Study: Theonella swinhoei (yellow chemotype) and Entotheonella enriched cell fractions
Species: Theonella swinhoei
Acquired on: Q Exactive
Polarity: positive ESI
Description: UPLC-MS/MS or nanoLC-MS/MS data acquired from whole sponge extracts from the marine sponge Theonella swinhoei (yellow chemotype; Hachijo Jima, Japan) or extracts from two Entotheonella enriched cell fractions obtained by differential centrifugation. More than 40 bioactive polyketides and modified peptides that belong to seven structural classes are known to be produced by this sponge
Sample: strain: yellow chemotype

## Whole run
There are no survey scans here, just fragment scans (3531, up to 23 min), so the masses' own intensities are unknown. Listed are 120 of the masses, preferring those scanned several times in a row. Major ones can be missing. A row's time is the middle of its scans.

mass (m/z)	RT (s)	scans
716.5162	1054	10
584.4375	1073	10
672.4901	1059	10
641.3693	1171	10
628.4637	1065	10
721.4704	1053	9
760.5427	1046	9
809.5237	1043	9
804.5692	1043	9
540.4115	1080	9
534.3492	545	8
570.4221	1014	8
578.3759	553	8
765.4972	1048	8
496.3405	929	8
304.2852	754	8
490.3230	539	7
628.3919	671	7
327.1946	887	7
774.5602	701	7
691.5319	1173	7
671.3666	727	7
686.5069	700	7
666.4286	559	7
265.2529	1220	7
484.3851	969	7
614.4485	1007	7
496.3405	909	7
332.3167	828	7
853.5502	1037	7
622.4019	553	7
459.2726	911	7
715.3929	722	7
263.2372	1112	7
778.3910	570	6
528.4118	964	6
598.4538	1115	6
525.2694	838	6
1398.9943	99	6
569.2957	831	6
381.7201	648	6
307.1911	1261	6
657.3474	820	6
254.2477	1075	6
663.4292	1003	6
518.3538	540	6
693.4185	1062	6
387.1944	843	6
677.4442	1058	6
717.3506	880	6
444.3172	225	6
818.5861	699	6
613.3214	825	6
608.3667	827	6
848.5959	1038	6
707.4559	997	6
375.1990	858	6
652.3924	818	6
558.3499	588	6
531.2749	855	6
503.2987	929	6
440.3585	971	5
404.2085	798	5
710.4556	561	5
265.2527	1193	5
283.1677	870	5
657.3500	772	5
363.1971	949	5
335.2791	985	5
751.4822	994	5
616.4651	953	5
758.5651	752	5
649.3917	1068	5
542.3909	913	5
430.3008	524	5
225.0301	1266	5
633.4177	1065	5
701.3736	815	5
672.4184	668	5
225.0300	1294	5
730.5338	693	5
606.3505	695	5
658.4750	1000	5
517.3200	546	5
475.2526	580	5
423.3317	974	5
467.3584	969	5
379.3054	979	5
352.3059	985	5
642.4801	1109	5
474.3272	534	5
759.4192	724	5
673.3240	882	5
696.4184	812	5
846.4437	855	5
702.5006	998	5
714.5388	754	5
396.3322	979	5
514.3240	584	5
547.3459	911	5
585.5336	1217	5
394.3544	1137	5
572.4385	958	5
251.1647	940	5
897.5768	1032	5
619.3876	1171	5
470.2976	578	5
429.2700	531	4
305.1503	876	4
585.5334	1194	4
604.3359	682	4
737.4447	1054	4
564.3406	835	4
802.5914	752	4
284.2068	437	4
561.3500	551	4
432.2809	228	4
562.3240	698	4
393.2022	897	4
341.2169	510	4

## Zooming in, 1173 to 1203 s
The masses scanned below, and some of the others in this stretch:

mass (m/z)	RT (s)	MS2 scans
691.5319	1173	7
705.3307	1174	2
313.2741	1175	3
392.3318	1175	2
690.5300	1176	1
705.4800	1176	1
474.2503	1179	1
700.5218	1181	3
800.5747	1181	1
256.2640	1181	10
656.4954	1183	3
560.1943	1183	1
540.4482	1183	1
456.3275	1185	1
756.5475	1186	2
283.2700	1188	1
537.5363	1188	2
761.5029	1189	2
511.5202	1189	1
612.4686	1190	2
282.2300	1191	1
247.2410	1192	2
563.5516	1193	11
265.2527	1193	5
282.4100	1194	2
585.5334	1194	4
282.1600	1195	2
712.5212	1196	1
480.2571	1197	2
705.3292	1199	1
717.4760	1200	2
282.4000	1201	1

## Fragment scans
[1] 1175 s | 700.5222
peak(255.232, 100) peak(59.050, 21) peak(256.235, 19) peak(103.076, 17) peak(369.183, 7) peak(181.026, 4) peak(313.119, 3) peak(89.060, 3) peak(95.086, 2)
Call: [M+NH4]+ of C35H70O12; probably CCCCCCCCCCCCCC(=O)OCCOCCOCCOCCOCCOCCOCCOCCOCCOCCOC or a near isomer.
Peak assignments: 59.050 C3H7O+; 103.076 C5H11O2+; 255.232 C16H31O2+

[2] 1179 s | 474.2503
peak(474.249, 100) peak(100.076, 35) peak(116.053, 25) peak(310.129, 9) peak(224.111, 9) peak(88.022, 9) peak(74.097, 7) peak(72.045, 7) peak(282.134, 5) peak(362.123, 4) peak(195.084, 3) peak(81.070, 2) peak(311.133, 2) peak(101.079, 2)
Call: By mass alone: 100.076 C5H10NO+, 81.070 C6H9+, 74.097 C4H12N+, 72.045 C3H6NO+. Formula: undetermined. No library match.

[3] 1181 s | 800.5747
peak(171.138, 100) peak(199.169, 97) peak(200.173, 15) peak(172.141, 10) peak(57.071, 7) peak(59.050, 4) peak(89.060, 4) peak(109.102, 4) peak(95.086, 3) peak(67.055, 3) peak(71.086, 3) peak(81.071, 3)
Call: C40H82NO14+; most likely C40H78O14 as [M+NH4]+. No structure assigned.
Peak assignments: 57.071 C4H9+; 59.050 C3H7O+; 171.138 C10H19O2+; 199.169 C12H23O2+
Possible structures for C40H78O14 [M+NH4]+ (probability): CCCCCCCCCC(=O)OCCOCCOCCOCCOCCOCCOCCOCCOCCOCCOCCOC(=O)CCCCCCC (47%); CCCCCCCCCCCC(=O)OCCOCCOCCOCCOCCOCCOCCOCCOCCOCCOCCOC(=O)CCCCC (18%); CCCCCCCCCC(=O)OCCOCCOCCOCCOCCOCCOCCOCCOCCOCCOCCOC(=O)C(CC)CCCC (8%); none of these (27%)

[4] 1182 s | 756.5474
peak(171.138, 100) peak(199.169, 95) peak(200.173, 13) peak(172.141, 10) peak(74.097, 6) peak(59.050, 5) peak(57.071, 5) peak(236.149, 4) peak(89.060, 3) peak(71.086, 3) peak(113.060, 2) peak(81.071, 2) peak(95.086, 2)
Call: [M+NH4]+ of C38H74O13; best candidate, uncertain: CCCCCCCCCC(=O)OCCOCCOCCOCCOCCOCCOCCOCCOCCOCCOC(=O)CCCCCCC.
Peak assignments: 57.071 C4H9+; 59.050 C3H7O+; 171.138 C10H19O2+; 199.169 C12H23O2+
Possible structures for C38H74O13 [M+NH4]+ (probability): CCCCCCCCCC(=O)OCCOCCOCCOCCOCCOCCOCCOCCOCCOCCOC(=O)CCCCCCC (52%); CCCCCCCCCCCC(=O)OCCOCCOCCOCCOCCOCCOCCOCCOCCOCCOC(=O)CCCCC (9%); CCCCCCCCCC(=O)OCCOCCOCCOCCOCCOCCOCCOCCOCCOCCOC(=O)C(CC)CCCC (9%); none of these (30%)

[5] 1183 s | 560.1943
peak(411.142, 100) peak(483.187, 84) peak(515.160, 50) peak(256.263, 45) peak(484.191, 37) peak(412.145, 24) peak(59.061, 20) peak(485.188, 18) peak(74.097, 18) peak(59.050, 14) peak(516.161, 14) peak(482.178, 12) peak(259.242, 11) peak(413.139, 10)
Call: By mass alone: 74.097 C4H12N+, 59.061 C2H7N2+, 59.050 C3H7O+. Formula: undetermined. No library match.

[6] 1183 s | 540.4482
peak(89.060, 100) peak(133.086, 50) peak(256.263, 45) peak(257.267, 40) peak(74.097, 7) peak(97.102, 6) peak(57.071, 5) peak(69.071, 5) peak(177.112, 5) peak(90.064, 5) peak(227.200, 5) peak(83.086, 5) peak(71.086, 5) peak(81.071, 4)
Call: Best ion formula, uncertain: C28H62NO8+.
Peak assignments: 57.071 C4H9+; 69.071 C5H9+; 71.086 C5H11+; 81.071 C6H9+; 83.086 C6H11+; 97.102 C7H13+; 256.263 C16H34NO+

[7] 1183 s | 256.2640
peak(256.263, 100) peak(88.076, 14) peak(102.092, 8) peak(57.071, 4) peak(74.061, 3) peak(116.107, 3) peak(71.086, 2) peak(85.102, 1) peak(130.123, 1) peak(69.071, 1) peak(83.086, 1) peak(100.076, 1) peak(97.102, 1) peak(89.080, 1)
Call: Putatively Palmitamide (C16H33NO, [M+H]+): CCCCCCCCCCCCCCCC(N)=O Shorthand FA 16:0 amide. Chain, branch and double-bond positions are not determined. Belongs to Lipids and lipid-like molecules > Fatty Acyls.
Peak assignments: 57.071 C4H9+; 69.071 C5H9+; 71.086 C5H11+; 74.061 C3H8NO+; 83.086 C6H11+; 85.102 C6H13+; 88.076 C4H10NO+; 97.102 C7H13+; 100.076 C5H10NO+; 102.092 C5H12NO+; 116.107 C6H14NO+; 130.123 C7H16NO+; 256.263 C16H34NO+ precursor

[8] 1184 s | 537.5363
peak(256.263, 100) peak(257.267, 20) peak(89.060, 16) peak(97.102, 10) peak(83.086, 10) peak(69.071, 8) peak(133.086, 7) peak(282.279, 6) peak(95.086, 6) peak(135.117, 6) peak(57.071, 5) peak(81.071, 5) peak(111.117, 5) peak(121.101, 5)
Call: Composition C34H69N2O2+; not identified further. Class: Fatty Acyls.
Peak assignments: 57.071 C4H9+; 69.071 C5H9+; 81.071 C6H9+; 83.086 C6H11+; 95.086 C7H11+; 97.102 C7H13+; 111.117 C8H15+; 121.101 C9H13+; 135.117 C10H15+; 256.263 C16H34NO+

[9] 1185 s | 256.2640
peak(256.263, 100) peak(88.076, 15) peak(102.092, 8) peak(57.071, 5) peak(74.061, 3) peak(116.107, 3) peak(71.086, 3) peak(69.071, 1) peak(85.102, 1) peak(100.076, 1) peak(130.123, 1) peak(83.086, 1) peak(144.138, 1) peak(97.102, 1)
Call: Level 2: Palmitamide | C16H33NO | [M+H]+ | C(CC)CCCCCCCCCCCCC(N)=O Branching and double-bond position are not determined by this spectrum. (Lipids and lipid-like molecules / Fatty Acyls).
Peak assignments: 57.071 C4H9+; 69.071 C5H9+; 71.086 C5H11+; 74.061 C3H8NO+; 83.086 C6H11+; 85.102 C6H13+; 88.076 C4H10NO+; 97.102 C7H13+; 100.076 C5H10NO+; 102.092 C5H12NO+; 116.107 C6H14NO+; 130.123 C7H16NO+; 144.138 C8H18NO+; 256.263 C16H34NO+ precursor

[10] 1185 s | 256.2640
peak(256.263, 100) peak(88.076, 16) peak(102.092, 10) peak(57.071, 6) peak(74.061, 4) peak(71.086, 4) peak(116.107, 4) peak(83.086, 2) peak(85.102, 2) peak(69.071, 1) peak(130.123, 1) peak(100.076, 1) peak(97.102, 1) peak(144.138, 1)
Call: [M+H]+, C16H33NO, CCCCCCCCCCCCCCCC(N)=O, Palmitamide [level 2] Chain isomers are possible. Compound class: Lipids and lipid-like molecules > Fatty Acyls.
Peak assignments: 57.071 C4H9+; 69.071 C5H9+; 71.086 C5H11+; 74.061 C3H8NO+; 83.086 C6H11+; 85.102 C6H13+; 88.076 C4H10NO+; 97.102 C7H13+; 100.076 C5H10NO+; 102.092 C5H12NO+; 116.107 C6H14NO+; 130.123 C7H16NO+; 144.138 C8H18NO+; 256.263 C16H34NO+ precursor

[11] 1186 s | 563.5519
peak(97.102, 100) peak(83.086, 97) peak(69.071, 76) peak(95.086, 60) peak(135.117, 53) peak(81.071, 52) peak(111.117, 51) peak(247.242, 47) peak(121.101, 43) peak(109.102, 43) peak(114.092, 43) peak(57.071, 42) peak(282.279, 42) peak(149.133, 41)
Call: Composition C36H71N2O2+; not identified further. Class: Fatty Acyls.
Peak assignments: 57.071 C4H9+; 69.071 C5H9+; 81.071 C6H9+; 83.086 C6H11+; 95.086 C7H11+; 97.102 C7H13+; 109.102 C8H13+; 111.117 C8H15+; 114.092 C6H12NO+; 121.101 C9H13+; 135.117 C10H15+; 149.133 C11H17+; 247.242 C18H31+; 282.279 C18H36NO+

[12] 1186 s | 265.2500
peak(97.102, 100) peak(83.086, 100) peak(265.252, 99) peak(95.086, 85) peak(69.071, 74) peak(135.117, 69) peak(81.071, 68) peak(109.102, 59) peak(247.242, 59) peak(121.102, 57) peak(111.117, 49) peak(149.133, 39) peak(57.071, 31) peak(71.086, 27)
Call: By mass alone: 71.086 C5H11+, 57.071 C4H9+. Ranked ion formulas (unconfirmed): C16H34NaO+ 0.20. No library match.

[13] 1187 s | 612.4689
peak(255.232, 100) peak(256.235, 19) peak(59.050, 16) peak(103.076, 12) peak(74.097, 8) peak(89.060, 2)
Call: C31H66NO10+; most likely C31H62O10 as [M+NH4]+. No structure assigned. Class: Fatty Acyls.
Peak assignments: 59.050 C3H7O+; 103.076 C5H11O2+; 255.232 C16H31O2+
Possible structures for C31H62O10 [M+NH4]+ (probability): CCCCCCCCCCCCCC(=O)OCCOCCOCCOCCOCCOCCOCCOCCOC (in silico) (20%); none of these (80%)

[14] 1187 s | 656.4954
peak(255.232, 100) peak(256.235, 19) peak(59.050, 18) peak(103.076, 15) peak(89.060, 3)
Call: C33H70NO11+; most likely C33H66O11 as [M+NH4]+. No structure assigned.
Peak assignments: 59.050 C3H7O+; 103.076 C5H11O2+; 255.232 C16H31O2+
Possible structures for C33H66O11 [M+NH4]+ (probability): CCCCCCCCCCCCCC(=O)OCCOCCOCCOCCOCCOCCOCCOCCOCCOC (in silico) (21%); none of these (79%)

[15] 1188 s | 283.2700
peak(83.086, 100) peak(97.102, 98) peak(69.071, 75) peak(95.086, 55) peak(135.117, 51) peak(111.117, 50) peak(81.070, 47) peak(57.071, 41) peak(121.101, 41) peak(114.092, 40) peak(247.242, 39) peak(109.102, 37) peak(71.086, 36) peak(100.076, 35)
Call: By mass alone: 83.086 C6H11+, 81.070 C6H9+, 71.086 C5H11+, 69.071 C5H9+, 57.071 C4H9+. Formula: undetermined. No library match.

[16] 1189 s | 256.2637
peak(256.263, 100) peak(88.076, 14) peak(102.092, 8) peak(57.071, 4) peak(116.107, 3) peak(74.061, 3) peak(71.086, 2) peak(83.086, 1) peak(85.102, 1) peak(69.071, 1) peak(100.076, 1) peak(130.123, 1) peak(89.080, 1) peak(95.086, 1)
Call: [M+H]+ of Palmitamide (C16H33NO); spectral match. C(CCCCCCCCCC)CCCCC(N)=O In shorthand, FA 16:0 amide. Chain, branch and double-bond positions are not determined. Compound class: Fatty Acyls.
Peak assignments: 57.071 C4H9+; 69.071 C5H9+; 71.086 C5H11+; 74.061 C3H8NO+; 83.086 C6H11+; 85.102 C6H13+; 88.076 C4H10NO+; 100.076 C5H10NO+; 102.092 C5H12NO+; 116.107 C6H14NO+; 130.123 C7H16NO+; 256.263 C16H34NO+ precursor

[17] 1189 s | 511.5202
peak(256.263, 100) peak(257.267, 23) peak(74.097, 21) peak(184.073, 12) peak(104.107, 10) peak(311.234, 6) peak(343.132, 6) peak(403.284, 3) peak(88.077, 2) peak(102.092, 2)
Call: Composition C32H67N2O2+; not identified further.
Peak assignments: 74.097 C4H12N+; 104.107 C5H14NO+; 256.263 C16H34NO+

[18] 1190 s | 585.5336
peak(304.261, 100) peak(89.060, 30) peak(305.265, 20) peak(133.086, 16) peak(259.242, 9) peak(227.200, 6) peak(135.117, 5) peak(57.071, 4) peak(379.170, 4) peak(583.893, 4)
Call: Best ion formula, uncertain: C36H70N2NaO2+.
Peak assignments: 57.071 C4H9+; 135.117 C10H15+; 259.242 C19H31+; 304.261 C18H35NNaO+

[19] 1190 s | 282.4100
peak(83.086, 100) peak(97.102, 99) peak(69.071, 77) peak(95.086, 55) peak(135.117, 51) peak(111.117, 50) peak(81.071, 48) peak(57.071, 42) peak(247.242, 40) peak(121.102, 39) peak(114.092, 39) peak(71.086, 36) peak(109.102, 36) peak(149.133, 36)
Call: By mass alone: 81.071 C6H9+, 71.086 C5H11+, 69.071 C5H9+, 57.071 C4H9+. Formula: undetermined. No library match.

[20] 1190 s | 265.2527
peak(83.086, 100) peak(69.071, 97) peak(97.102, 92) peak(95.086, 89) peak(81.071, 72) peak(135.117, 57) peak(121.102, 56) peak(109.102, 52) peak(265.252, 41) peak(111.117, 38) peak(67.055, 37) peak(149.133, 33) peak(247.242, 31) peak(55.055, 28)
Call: Composition C18H33O+; not identified further. Class: Fatty Acyls.
Peak assignments: 55.055 C4H7+; 67.055 C5H7+; 69.071 C5H9+; 81.071 C6H9+; 83.086 C6H11+; 95.086 C7H11+; 97.102 C7H13+; 109.102 C8H13+; 111.117 C8H15+; 121.102 C9H13+; 135.117 C10H15+; 149.133 C11H17+; 247.242 C18H31+; 265.252 C18H33O+ precursor

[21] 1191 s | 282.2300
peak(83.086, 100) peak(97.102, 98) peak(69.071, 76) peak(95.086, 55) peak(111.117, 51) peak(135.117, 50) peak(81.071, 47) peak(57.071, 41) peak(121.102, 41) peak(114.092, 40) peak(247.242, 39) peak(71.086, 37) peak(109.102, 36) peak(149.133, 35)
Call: By mass alone: 81.071 C6H9+, 71.086 C5H11+, 69.071 C5H9+, 57.071 C4H9+. Formula: undetermined. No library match.

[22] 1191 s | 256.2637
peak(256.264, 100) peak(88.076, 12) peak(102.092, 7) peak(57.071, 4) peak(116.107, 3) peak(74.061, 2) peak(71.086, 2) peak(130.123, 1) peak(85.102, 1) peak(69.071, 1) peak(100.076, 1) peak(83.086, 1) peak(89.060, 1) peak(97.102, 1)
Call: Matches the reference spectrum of Palmitamide. Formula C16H33NO, ion [M+H]+, structure C(CCCCCCCCCCC)CCCC(N)=O. Branching and double-bond position are not determined by this spectrum. Belongs to Lipids and lipid-like molecules / Fatty Acyls.
Peak assignments: 57.071 C4H9+; 69.071 C5H9+; 71.086 C5H11+; 74.061 C3H8NO+; 83.086 C6H11+; 85.102 C6H13+; 88.076 C4H10NO+; 97.102 C7H13+; 100.076 C5H10NO+; 102.092 C5H12NO+; 116.107 C6H14NO+; 130.123 C7H16NO+; 256.264 C16H34NO+ precursor

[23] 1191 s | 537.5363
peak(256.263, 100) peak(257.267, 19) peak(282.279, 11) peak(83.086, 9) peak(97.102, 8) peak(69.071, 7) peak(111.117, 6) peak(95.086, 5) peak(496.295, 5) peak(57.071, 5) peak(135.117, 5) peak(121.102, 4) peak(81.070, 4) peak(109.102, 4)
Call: Composition C34H69N2O2+; not identified further. Class: Fatty Acyls.
Peak assignments: 57.071 C4H9+; 69.071 C5H9+; 83.086 C6H11+; 95.086 C7H11+; 97.102 C7H13+; 111.117 C8H15+; 121.102 C9H13+; 135.117 C10H15+; 256.263 C16H34NO+

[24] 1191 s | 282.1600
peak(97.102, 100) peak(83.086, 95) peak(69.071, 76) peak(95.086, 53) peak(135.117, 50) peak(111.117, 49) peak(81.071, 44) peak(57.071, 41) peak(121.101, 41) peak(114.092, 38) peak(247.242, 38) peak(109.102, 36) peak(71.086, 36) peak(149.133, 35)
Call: Ranked ion formulas (unconfirmed): C17H20N3O+ 0.57. Top candidate: [M+H]+ of C17H19N3O. If C17H20N3O+: fragment formulas: 149.133 C11H17+, 135.117 C10H15+, 121.101 C9H13+, 114.092 C6H12NO+, 111.117 C8H15+, 109.102 C8H13+, 97.102 C7H13+, 95.086 C7H11+, 83.086 C6H11+, 81.071 C6H9+, 71.086 C5H11+, 69.071 C5H9+, 57.071 C4H9+. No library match.

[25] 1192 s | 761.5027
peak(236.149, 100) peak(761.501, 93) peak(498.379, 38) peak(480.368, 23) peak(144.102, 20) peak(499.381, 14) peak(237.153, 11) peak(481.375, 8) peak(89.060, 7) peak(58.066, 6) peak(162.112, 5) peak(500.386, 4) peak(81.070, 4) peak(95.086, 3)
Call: Elutes with scan 4, and together they fit one molecule, C38H74O13, as [M+NH4]+ there and [M+Na]+ here. The ion is then C38H74NaO13+.

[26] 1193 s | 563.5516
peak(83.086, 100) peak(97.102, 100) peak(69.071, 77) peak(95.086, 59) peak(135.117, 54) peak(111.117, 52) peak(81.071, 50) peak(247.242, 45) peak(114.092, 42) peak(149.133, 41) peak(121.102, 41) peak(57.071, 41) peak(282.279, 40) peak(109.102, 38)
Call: Composition C36H71N2O2+; not identified further. This scan alone may not settle the call.
Peak assignments: 57.071 C4H9+; 69.071 C5H9+; 81.071 C6H9+; 83.086 C6H11+; 95.086 C7H11+; 97.102 C7H13+; 109.102 C8H13+; 111.117 C8H15+; 114.092 C6H12NO+; 121.102 C9H13+; 135.117 C10H15+; 149.133 C11H17+; 247.242 C18H31+; 282.279 C18H36NO+

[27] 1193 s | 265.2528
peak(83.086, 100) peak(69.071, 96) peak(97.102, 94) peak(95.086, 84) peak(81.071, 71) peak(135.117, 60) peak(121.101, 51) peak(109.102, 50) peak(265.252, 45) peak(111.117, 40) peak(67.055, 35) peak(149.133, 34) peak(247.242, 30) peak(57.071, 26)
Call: Composition C18H33O+; not identified further. Class: Fatty Acyls.
Peak assignments: 57.071 C4H9+; 67.055 C5H7+; 69.071 C5H9+; 81.071 C6H9+; 83.086 C6H11+; 95.086 C7H11+; 97.102 C7H13+; 109.102 C8H13+; 111.117 C8H15+; 121.101 C9H13+; 135.117 C10H15+; 149.133 C11H17+; 247.242 C18H31+; 265.252 C18H33O+ precursor

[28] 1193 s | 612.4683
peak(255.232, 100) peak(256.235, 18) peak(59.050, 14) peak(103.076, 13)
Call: C31H66NO10+; most likely C31H62O10 as [M+NH4]+. No structure assigned. Class: Fatty Acyls.
Peak assignments: 59.050 C3H7O+; 103.076 C5H11O2+; 255.232 C16H31O2+
Possible structures for C31H62O10 [M+NH4]+ (probability): CCCCCCCCCCCCCC(=O)OCCOCCOCCOCCOCCOCCOCCOCCOC (in silico) (20%); none of these (80%)

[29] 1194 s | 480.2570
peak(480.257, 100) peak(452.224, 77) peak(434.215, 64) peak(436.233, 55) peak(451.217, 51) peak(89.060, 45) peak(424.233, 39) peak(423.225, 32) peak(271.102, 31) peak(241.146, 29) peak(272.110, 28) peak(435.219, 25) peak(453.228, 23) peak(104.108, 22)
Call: Neutral losses: C2H6O to 434.215. By mass alone: 104.108 C5H14NO+, 89.060 C4H9O2+. Commonly read as 104.108 (choline), 89.060 (polyethylene glycol unit), though other structures fit. Formula: undetermined. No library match.

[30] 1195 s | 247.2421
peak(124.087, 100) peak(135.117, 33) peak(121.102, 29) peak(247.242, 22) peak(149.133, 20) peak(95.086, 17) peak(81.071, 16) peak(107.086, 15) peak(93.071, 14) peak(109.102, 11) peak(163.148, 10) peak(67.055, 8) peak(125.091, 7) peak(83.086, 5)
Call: Composition C18H31+; not identified further.
Peak assignments: 67.055 C5H7+; 81.071 C6H9+; 83.086 C6H11+; 93.071 C7H9+; 95.086 C7H11+; 107.086 C8H11+; 109.102 C8H13+; 121.102 C9H13+; 135.117 C10H15+; 149.133 C11H17+; 163.148 C12H19+; 247.242 C18H31+ precursor
Possible structures (probability): octadeca-7,9,12-trien-6-ol, CCCCCC=CCC=CC=CC(O)CCCCC as [M+H-H2O]+ (16%); octadeca-9,12,15-trien-8-ol, CCC=CCC=CCC=CC(O)CCCCCCC as [M+H-H2O]+ (8%); octadeca-3,6,9,12-tetraene, CCC=CCC=CCC=CCC=CCCCCC as [M+H]+ (6%); none of these (70%)

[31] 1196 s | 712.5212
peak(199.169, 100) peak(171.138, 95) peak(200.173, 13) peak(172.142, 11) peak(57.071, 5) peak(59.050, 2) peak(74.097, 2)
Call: [M+NH4]+ of C36H70O12; best candidate, uncertain: CCCCCCCCCC(=O)OCCOCCOCCOCCOCCOCCOCCOCCOCCOC(=O)CCCCCCC.
Peak assignments: 57.071 C4H9+; 171.138 C10H19O2+; 199.169 C12H23O2+
Possible structures for C36H70O12 [M+NH4]+ (probability): CCCCCCCCCC(=O)OCCOCCOCCOCCOCCOCCOCCOCCOCCOC(=O)CCCCCCC (66%); CCCCCCCCCC(=O)OCCOCCOCCOCCOCCOCCOCCOCCOCCOC(=O)C(CC)CCCC (14%); CCCCCCCCCCCC(=O)OCCOCCOCCOCCOCCOCCOCCOCCOCCOC(=O)CCCCC (3%); none of these (17%)

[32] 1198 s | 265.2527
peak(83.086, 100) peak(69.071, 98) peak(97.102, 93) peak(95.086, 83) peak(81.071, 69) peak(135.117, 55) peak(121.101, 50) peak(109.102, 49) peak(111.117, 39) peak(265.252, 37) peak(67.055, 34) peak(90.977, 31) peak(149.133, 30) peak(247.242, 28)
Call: Composition C18H33O+; not identified further. Class: Fatty Acyls.
Peak assignments: 67.055 C5H7+; 69.071 C5H9+; 81.071 C6H9+; 83.086 C6H11+; 95.086 C7H11+; 97.102 C7H13+; 109.102 C8H13+; 111.117 C8H15+; 121.101 C9H13+; 135.117 C10H15+; 149.133 C11H17+; 247.242 C18H31+; 265.252 C18H33O+ precursor

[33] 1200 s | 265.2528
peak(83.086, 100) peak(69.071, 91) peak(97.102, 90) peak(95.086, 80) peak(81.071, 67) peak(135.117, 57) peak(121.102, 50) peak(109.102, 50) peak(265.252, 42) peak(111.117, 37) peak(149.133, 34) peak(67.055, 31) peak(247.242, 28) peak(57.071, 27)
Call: Composition C18H33O+; not identified further. Class: Fatty Acyls.
Peak assignments: 57.071 C4H9+; 67.055 C5H7+; 69.071 C5H9+; 81.071 C6H9+; 83.086 C6H11+; 95.086 C7H11+; 97.102 C7H13+; 109.102 C8H13+; 111.117 C8H15+; 121.102 C9H13+; 135.117 C10H15+; 149.133 C11H17+; 247.242 C18H31+; 265.252 C18H33O+ precursor

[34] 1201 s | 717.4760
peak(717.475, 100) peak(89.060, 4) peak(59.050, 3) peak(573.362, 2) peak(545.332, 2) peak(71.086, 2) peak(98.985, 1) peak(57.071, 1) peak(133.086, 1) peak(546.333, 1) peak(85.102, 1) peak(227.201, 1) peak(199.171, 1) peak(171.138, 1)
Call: Elutes with scan 31, and the two masses fit one molecule, C36H70O12, as [M+NH4]+ there and [M+Na]+ here. [M+Na]+ of C36H70O12; best candidate, uncertain: CCCCCCCCCC(=O)OCCOCCOCCOCCOCCOCCOCCOCCOCCOC(=O)CCCCCCC. Another ion of the same compound would help confirm this.
Peak assignments: 57.071 C4H9+; 59.050 C3H7O+; 71.086 C5H11+; 85.102 C6H13+; 89.060 C4H9O2+; 199.171 C12H23O2+; 227.201 C14H27O2+; 545.332 C26H50NaO10+; 573.362 C28H54NaO10+; 717.475 C36H70NaO12+ precursor

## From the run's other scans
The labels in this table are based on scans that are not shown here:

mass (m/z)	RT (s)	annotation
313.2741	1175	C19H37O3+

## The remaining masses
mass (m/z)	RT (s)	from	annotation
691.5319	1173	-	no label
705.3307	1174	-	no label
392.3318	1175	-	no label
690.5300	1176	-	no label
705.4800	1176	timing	probably [M+Na]+ of the molecule that gives 700.5218 (C35H70O12), usually a lab contaminant
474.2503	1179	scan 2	no label
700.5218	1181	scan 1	likely CCCCCCCCCCCCCC(=O)OCCOCCOCCOCCOCCOCCOCCOCCOCCOCCOC or an isomer, C35H70O12 [M+NH4]+, usually a lab contaminant
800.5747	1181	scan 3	probably C40H78O14 [M+NH4]+
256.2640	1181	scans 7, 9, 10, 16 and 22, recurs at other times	putatively Palmitamide or an isomer, C16H33NO [M+H]+, usually a lab contaminant (perhaps background, or a peak's tail)
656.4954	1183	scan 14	probably C33H66O11 [M+NH4]+
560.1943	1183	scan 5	no label
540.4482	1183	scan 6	tentatively C28H62NO8+
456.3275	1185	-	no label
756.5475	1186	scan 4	tentatively CCCCCCCCCC(=O)OCCOCCOCCOCCOCCOCCOCCOCCOCCOCCOC(=O)CCCCCCC, C38H74O13 [M+NH4]+, usually a lab contaminant
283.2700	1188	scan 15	no label
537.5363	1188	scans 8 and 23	C34H69N2O2+
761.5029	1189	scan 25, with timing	probably [M+Na]+ of the molecule that gives 756.5475 (C38H74O13), usually a lab contaminant
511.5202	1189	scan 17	C32H67N2O2+
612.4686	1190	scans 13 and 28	probably C31H62O10 [M+NH4]+
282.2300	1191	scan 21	no label
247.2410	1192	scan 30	C18H31+
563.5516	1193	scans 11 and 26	C36H71N2O2+
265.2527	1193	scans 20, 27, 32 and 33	C18H33O+
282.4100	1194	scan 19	no label
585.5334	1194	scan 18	tentatively C36H70N2NaO2+
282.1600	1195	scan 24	no label
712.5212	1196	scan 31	tentatively CCCCCCCCCC(=O)OCCOCCOCCOCCOCCOCCOCCOCCOCCOC(=O)CCCCCCC, C36H70O12 [M+NH4]+, usually a lab contaminant
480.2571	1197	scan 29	no label
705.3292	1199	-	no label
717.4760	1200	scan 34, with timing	probably [M+Na]+ of the molecule that gives 712.5212 (C36H70O12), usually a lab contaminant
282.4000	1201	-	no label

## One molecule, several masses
- At 1181 s, 2 masses probably come from one molecule, likely CCCCCCCCCCCCCC(=O)OCCOCCOCCOCCOCCOCCOCCOCCOCCOCCOC or an isomer (C35H70O12), usually a lab contaminant: 700.5218 [M+NH4]+ and 705.4800 [M+Na]+.
- At 1186 s, 2 masses probably come from one molecule, tentatively CCCCCCCCCC(=O)OCCOCCOCCOCCOCCOCCOCCOCCOCCOCCOC(=O)CCCCCCC (C38H74O13), usually a lab contaminant: 756.5475 [M+NH4]+ and 761.5029 [M+Na]+.
- At 1196 s, 2 masses probably come from one molecule, tentatively CCCCCCCCCC(=O)OCCOCCOCCOCCOCCOCCOCCOCCOCCOC(=O)CCCCCCC (C36H70O12), usually a lab contaminant: 712.5212 [M+NH4]+ and 717.4760 [M+Na]+.